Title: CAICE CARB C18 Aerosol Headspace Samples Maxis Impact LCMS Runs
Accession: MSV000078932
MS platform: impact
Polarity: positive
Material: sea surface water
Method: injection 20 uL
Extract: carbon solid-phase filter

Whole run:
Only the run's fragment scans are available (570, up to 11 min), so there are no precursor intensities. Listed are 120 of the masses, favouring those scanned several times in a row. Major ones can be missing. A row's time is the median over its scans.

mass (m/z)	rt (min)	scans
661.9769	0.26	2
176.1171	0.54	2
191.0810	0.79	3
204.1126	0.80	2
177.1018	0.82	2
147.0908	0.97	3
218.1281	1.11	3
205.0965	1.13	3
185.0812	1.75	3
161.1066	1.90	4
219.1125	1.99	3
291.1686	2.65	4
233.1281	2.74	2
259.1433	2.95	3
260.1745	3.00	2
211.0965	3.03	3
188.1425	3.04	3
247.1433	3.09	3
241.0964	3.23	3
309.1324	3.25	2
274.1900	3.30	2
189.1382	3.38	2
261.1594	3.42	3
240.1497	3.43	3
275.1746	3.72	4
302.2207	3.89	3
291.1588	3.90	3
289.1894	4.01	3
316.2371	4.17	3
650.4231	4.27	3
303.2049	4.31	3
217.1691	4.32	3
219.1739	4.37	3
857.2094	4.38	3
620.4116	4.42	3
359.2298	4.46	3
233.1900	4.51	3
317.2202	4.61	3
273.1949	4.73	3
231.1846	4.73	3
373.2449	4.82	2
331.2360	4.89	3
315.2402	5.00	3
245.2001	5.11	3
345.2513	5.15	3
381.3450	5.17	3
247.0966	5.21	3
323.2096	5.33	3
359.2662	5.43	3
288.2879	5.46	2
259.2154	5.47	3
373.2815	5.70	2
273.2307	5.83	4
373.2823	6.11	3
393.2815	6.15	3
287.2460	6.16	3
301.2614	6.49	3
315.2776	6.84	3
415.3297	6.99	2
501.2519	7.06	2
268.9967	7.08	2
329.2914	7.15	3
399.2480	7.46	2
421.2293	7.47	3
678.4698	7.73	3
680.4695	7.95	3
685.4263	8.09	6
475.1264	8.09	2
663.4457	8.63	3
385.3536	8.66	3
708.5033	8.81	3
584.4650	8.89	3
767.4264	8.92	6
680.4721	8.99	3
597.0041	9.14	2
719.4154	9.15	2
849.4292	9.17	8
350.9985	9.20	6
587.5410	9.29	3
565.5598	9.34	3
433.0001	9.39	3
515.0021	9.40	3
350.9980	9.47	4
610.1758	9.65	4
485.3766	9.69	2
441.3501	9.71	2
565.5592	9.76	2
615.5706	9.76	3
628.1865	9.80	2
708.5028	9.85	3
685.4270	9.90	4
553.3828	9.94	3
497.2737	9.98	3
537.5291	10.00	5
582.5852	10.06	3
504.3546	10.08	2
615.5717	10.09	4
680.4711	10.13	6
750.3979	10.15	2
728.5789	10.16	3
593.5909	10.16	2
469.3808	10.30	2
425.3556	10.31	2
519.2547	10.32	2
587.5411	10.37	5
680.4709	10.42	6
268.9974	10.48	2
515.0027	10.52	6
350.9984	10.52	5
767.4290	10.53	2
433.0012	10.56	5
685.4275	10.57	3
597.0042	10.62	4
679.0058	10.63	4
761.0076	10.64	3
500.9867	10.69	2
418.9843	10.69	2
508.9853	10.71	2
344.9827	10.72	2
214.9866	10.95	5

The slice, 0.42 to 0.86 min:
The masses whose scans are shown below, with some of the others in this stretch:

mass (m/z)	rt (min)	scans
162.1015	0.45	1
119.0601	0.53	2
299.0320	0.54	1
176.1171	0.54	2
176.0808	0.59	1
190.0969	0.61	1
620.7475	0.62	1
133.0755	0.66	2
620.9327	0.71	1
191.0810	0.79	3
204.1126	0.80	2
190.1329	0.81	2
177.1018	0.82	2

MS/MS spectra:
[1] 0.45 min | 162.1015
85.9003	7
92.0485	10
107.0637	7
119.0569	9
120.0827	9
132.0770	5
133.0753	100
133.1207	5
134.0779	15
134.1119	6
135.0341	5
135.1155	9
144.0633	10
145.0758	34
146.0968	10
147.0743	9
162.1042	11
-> Likely formula C9H11N3 ([M+H]+, ion C9H12N3+). A better scan would help confirm this. (p = 0.88).
Peak formulas, by exact mass:
  m/z 92.0485 C6H6N+ loss of C3H6N2
  m/z 120.0827 C8H10N+ loss of CH2N2
  m/z 133.0753 C8H9N2+ loss of CH3N
  m/z 145.0758 C9H9N2+ loss of NH3
  m/z 162.1042 precursor

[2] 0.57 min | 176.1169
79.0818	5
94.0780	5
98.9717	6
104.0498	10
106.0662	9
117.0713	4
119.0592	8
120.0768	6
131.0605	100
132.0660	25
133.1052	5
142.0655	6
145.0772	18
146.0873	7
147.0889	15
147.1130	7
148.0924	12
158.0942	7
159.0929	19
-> Likely formula C10H13N3 ([M+H]+, ion C10H14N3+). (p = 0.99).
Peak formulas, by exact mass:
  m/z 104.0498 C7H6N+ loss of C3H8N2
  m/z 106.0662 C7H8N+ loss of C3H6N2
  m/z 117.0713 C9H9+ loss of CH5N3
  m/z 119.0592 C7H7N2+ loss of C3H7N
  m/z 131.0605 C8H7N2+ loss of C2H7N
  m/z 145.0772 C9H9N2+ loss of CH5N
  m/z 159.0929 C10H11N2+ loss of NH3

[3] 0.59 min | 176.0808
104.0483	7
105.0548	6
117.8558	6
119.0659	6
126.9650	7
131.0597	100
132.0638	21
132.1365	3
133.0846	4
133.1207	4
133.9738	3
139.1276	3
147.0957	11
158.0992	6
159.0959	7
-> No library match. Tentative formulas, best first: C9H10N3O+ 0.14. Mass differences fit CH3NO to 131.0597.

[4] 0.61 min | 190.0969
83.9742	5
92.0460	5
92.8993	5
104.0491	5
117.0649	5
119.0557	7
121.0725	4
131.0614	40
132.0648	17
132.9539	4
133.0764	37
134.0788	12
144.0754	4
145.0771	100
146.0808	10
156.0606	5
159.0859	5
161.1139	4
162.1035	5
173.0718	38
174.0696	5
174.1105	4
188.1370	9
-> Likely formula C10H11N3O ([M+H]+, ion C10H12N3O+). A better scan would help confirm this. (p = 0.86).
Peak formulas, by exact mass:
  m/z 104.0491 C7H6N+ loss of C3H6N2O
  m/z 131.0614 C8H7N2+ loss of C2H5NO
  m/z 133.0764 C8H9N2+ loss of C2H3NO
  m/z 145.0771 C9H9N2+ loss of CH3NO
  m/z 162.1035 C9H12N3+ loss of CO
  m/z 173.0718 C10H9N2O+ loss of NH3

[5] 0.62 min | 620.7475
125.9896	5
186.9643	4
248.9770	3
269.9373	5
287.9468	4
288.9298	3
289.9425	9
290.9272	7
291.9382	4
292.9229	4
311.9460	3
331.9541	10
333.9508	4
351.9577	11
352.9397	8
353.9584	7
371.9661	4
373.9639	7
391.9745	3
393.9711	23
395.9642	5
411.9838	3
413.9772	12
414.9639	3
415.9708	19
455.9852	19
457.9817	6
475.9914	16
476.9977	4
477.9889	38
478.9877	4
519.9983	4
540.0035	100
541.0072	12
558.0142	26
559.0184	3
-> Likely inorganic or metal-containing ion. (p = 0.80)

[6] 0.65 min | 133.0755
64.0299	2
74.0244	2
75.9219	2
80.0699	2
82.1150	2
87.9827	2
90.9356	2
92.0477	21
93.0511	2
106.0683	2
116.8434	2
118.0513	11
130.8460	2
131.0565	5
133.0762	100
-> Ion formula probably C8H9N2+. A better scan would help confirm this. (p = 0.90).
Peak formulas, by exact mass:
  m/z 92.0477 C6H6N+ loss of C2H3N
  m/z 133.0762 precursor

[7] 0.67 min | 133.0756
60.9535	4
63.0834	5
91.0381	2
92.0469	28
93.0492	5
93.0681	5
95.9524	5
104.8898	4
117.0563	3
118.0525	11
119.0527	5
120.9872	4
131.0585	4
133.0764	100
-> Ion formula probably C8H9N2+. A better scan would help confirm this.

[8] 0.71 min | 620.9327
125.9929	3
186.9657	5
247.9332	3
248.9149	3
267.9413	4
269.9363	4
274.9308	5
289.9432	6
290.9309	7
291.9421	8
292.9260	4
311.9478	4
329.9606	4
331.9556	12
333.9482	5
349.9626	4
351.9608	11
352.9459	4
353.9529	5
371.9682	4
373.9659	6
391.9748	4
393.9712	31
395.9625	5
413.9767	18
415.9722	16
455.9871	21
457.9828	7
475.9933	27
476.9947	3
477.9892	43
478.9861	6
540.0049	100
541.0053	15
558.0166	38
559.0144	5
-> Likely inorganic or metal-containing ion. (p = 0.80)

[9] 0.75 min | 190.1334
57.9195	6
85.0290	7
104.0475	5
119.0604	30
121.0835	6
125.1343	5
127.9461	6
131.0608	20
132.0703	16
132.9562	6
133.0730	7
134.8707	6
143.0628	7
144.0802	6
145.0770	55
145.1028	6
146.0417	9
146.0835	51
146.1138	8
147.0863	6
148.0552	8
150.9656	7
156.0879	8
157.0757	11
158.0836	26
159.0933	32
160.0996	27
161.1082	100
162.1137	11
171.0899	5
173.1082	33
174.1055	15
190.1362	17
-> Likely formula C11H15N3 ([M+H]+, ion C11H16N3+). (p = 0.88).
Peak formulas, by exact mass:
  m/z 119.0604 C7H7N2+ loss of C4H9N
  m/z 131.0608 C8H7N2+ loss of C3H9N
  m/z 144.0802 C10H10N+ loss of CH6N2
  m/z 145.0770 C9H9N2+ loss of C2H7N
  m/z 159.0933 C10H11N2+ loss of CH5N
  m/z 161.1082 C10H13N2+ loss of CH3N
  m/z 173.1082 C11H13N2+ loss of NH3

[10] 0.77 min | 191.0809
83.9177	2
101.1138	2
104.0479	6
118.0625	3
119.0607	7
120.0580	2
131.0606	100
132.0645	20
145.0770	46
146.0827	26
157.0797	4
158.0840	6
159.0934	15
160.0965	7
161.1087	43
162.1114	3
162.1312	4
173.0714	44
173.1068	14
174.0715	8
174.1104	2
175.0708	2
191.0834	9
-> C10H10N2O2, [M+H]+: Procodazole or an isomer (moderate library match). O=C(O)CCc1nc2ccccc2[nH]1.
Peak formulas, by exact mass:
  m/z 104.0479 C7H6N+ loss of C3H5NO2
  m/z 119.0607 C7H7N2+ loss of C3H4O2
  m/z 131.0606 C8H7N2+ loss of C2H4O2
  m/z 145.0770 C9H9N2+ loss of CH2O2
  m/z 173.0714 C10H9N2O+ loss of H2O
  m/z 191.0834 precursor

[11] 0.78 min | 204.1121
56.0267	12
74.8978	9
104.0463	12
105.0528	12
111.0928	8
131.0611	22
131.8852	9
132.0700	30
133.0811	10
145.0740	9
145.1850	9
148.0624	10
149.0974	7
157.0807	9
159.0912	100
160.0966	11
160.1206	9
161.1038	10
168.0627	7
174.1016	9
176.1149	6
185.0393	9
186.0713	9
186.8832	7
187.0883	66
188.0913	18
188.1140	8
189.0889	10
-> Likely formula C11H13N3O ([M+H]+, ion C11H14N3O+). (p = 0.94).
Peak formulas, by exact mass:
  m/z 111.0928 C6H11N2+ loss of C5H3NO
  m/z 131.0611 C8H7N2+ loss of C3H7NO
  m/z 149.0974 C10H13O+ loss of CHN3
  m/z 159.0912 C10H11N2+ loss of CH3NO
  m/z 174.1016 C10H12N3+ loss of CH2O
  m/z 187.0883 C11H11N2O+ loss of NH3

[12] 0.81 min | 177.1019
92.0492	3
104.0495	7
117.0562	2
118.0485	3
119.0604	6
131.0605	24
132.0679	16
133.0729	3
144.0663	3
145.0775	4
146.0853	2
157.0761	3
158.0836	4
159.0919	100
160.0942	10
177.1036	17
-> Likely formula C10H12N2O ([M+H]+, ion C10H13N2O+). A better scan would help confirm this. (p = 0.84).
Ranked candidates for C10H12N2O [M+H]+:
  3-(1H-benzimidazol-2-yl)propan-1-ol, OCCCc1nc2ccccc2[nH]1: 37%
  none of these: 63%
Peak formulas, by exact mass:
  m/z 104.0495 C7H6N+ loss of C3H7NO
  m/z 119.0604 C7H7N2+ loss of C3H6O
  m/z 131.0605 C8H7N2+ loss of C2H6O
  m/z 145.0775 C9H9N2+ loss of CH4O
  m/z 159.0919 C10H11N2+ loss of H2O
  m/z 177.1036 precursor

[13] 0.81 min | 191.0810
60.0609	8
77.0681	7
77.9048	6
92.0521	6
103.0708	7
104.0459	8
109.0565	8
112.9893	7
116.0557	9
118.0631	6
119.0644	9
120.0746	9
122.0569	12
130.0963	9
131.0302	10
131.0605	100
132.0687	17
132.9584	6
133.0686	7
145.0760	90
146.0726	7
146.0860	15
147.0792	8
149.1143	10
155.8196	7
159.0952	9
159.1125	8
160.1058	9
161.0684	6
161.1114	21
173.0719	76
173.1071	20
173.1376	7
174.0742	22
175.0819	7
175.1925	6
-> C10H10N2O2, seen as [M+H]+; assigned to Procodazole, O=C(O)CCc1nc2ccccc2[nH]1. (p = 0.95). Class: Benzimidazoles.
Ranked candidates for C10H10N2O2 [M+H]+:
  Procodazole, O=C(O)CCc1nc2ccccc2[nH]1: 95%
  none of these: 5%
Peak formulas, by exact mass:
  m/z 131.0605 C8H7N2+ from *Cc1nc2ccccc2[nH]1
  m/z 145.0760 C9H9N2+ loss of CH2O2
  m/z 173.0719 C10H9N2O+ loss of H2O

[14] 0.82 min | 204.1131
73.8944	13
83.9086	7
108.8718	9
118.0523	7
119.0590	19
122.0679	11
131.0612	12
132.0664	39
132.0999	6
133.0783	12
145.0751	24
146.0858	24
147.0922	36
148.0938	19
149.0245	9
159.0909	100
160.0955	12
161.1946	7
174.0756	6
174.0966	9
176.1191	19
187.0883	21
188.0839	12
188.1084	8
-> Likely formula C11H13N3O ([M+H]+, ion C11H14N3O+). (p = 0.83).
Ranked candidates for C11H13N3O [M+H]+:
  2-(4-aminophenyl)-1,5-dimethylpyrazol-3-one, Cc1cc(=O)n(-c2ccc(N)cc2)n1C: 26%
  CC1CC(=O)NN=C1c1ccc(N)cc1: 6%
  none of these: 68%
Peak formulas, by exact mass:
  m/z 119.0590 C7H7N2+ loss of C4H7NO
  m/z 131.0612 C8H7N2+ loss of C3H7NO
  m/z 145.0751 C9H9N2+ loss of C2H5NO
  m/z 147.0922 C9H11N2+ loss of C2H3NO
  m/z 159.0909 C10H11N2+ loss of CH3NO
  m/z 176.1191 C10H14N3+ loss of CO
  m/z 187.0883 C11H11N2O+ loss of NH3
  m/z 188.0839 C10H10N3O+ loss of CH4

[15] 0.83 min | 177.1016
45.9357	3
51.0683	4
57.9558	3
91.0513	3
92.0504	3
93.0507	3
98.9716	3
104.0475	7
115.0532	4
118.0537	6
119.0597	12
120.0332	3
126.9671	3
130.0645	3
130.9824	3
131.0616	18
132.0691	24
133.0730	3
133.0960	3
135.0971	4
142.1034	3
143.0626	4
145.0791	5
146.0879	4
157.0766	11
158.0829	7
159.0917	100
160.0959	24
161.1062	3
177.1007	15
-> Likely formula C10H12N2O ([M+H]+, ion C10H13N2O+). (p = 0.88).
Ranked candidates for C10H12N2O [M+H]+:
  3-(1H-benzimidazol-2-yl)propan-1-ol, OCCCc1nc2ccccc2[nH]1: 45%
  none of these: 55%
Peak formulas, by exact mass:
  m/z 119.0597 C7H7N2+ loss of C3H6O
  m/z 131.0616 C8H7N2+ loss of C2H6O
  m/z 159.0917 C10H11N2+ loss of H2O
  m/z 177.1007 precursor

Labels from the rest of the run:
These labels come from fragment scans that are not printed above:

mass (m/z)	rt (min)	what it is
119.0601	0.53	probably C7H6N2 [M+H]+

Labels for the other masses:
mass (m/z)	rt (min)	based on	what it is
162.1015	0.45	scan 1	probably C9H11N3 [M+H]+
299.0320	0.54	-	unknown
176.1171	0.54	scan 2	probably C10H13N3 [M+H]+
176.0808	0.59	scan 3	unknown
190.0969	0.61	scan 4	probably C10H11N3O [M+H]+
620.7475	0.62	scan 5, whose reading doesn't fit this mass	unknown
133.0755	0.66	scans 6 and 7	tentatively C8H9N2+
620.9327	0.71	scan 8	probably an inorganic or metal-containing ion
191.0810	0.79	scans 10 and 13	Procodazole, C10H10N2O2 [M+H]+
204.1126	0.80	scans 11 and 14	probably C11H13N3O [M+H]+
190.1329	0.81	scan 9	probably C11H15N3 [M+H]+
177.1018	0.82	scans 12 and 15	probably C10H12N2O [M+H]+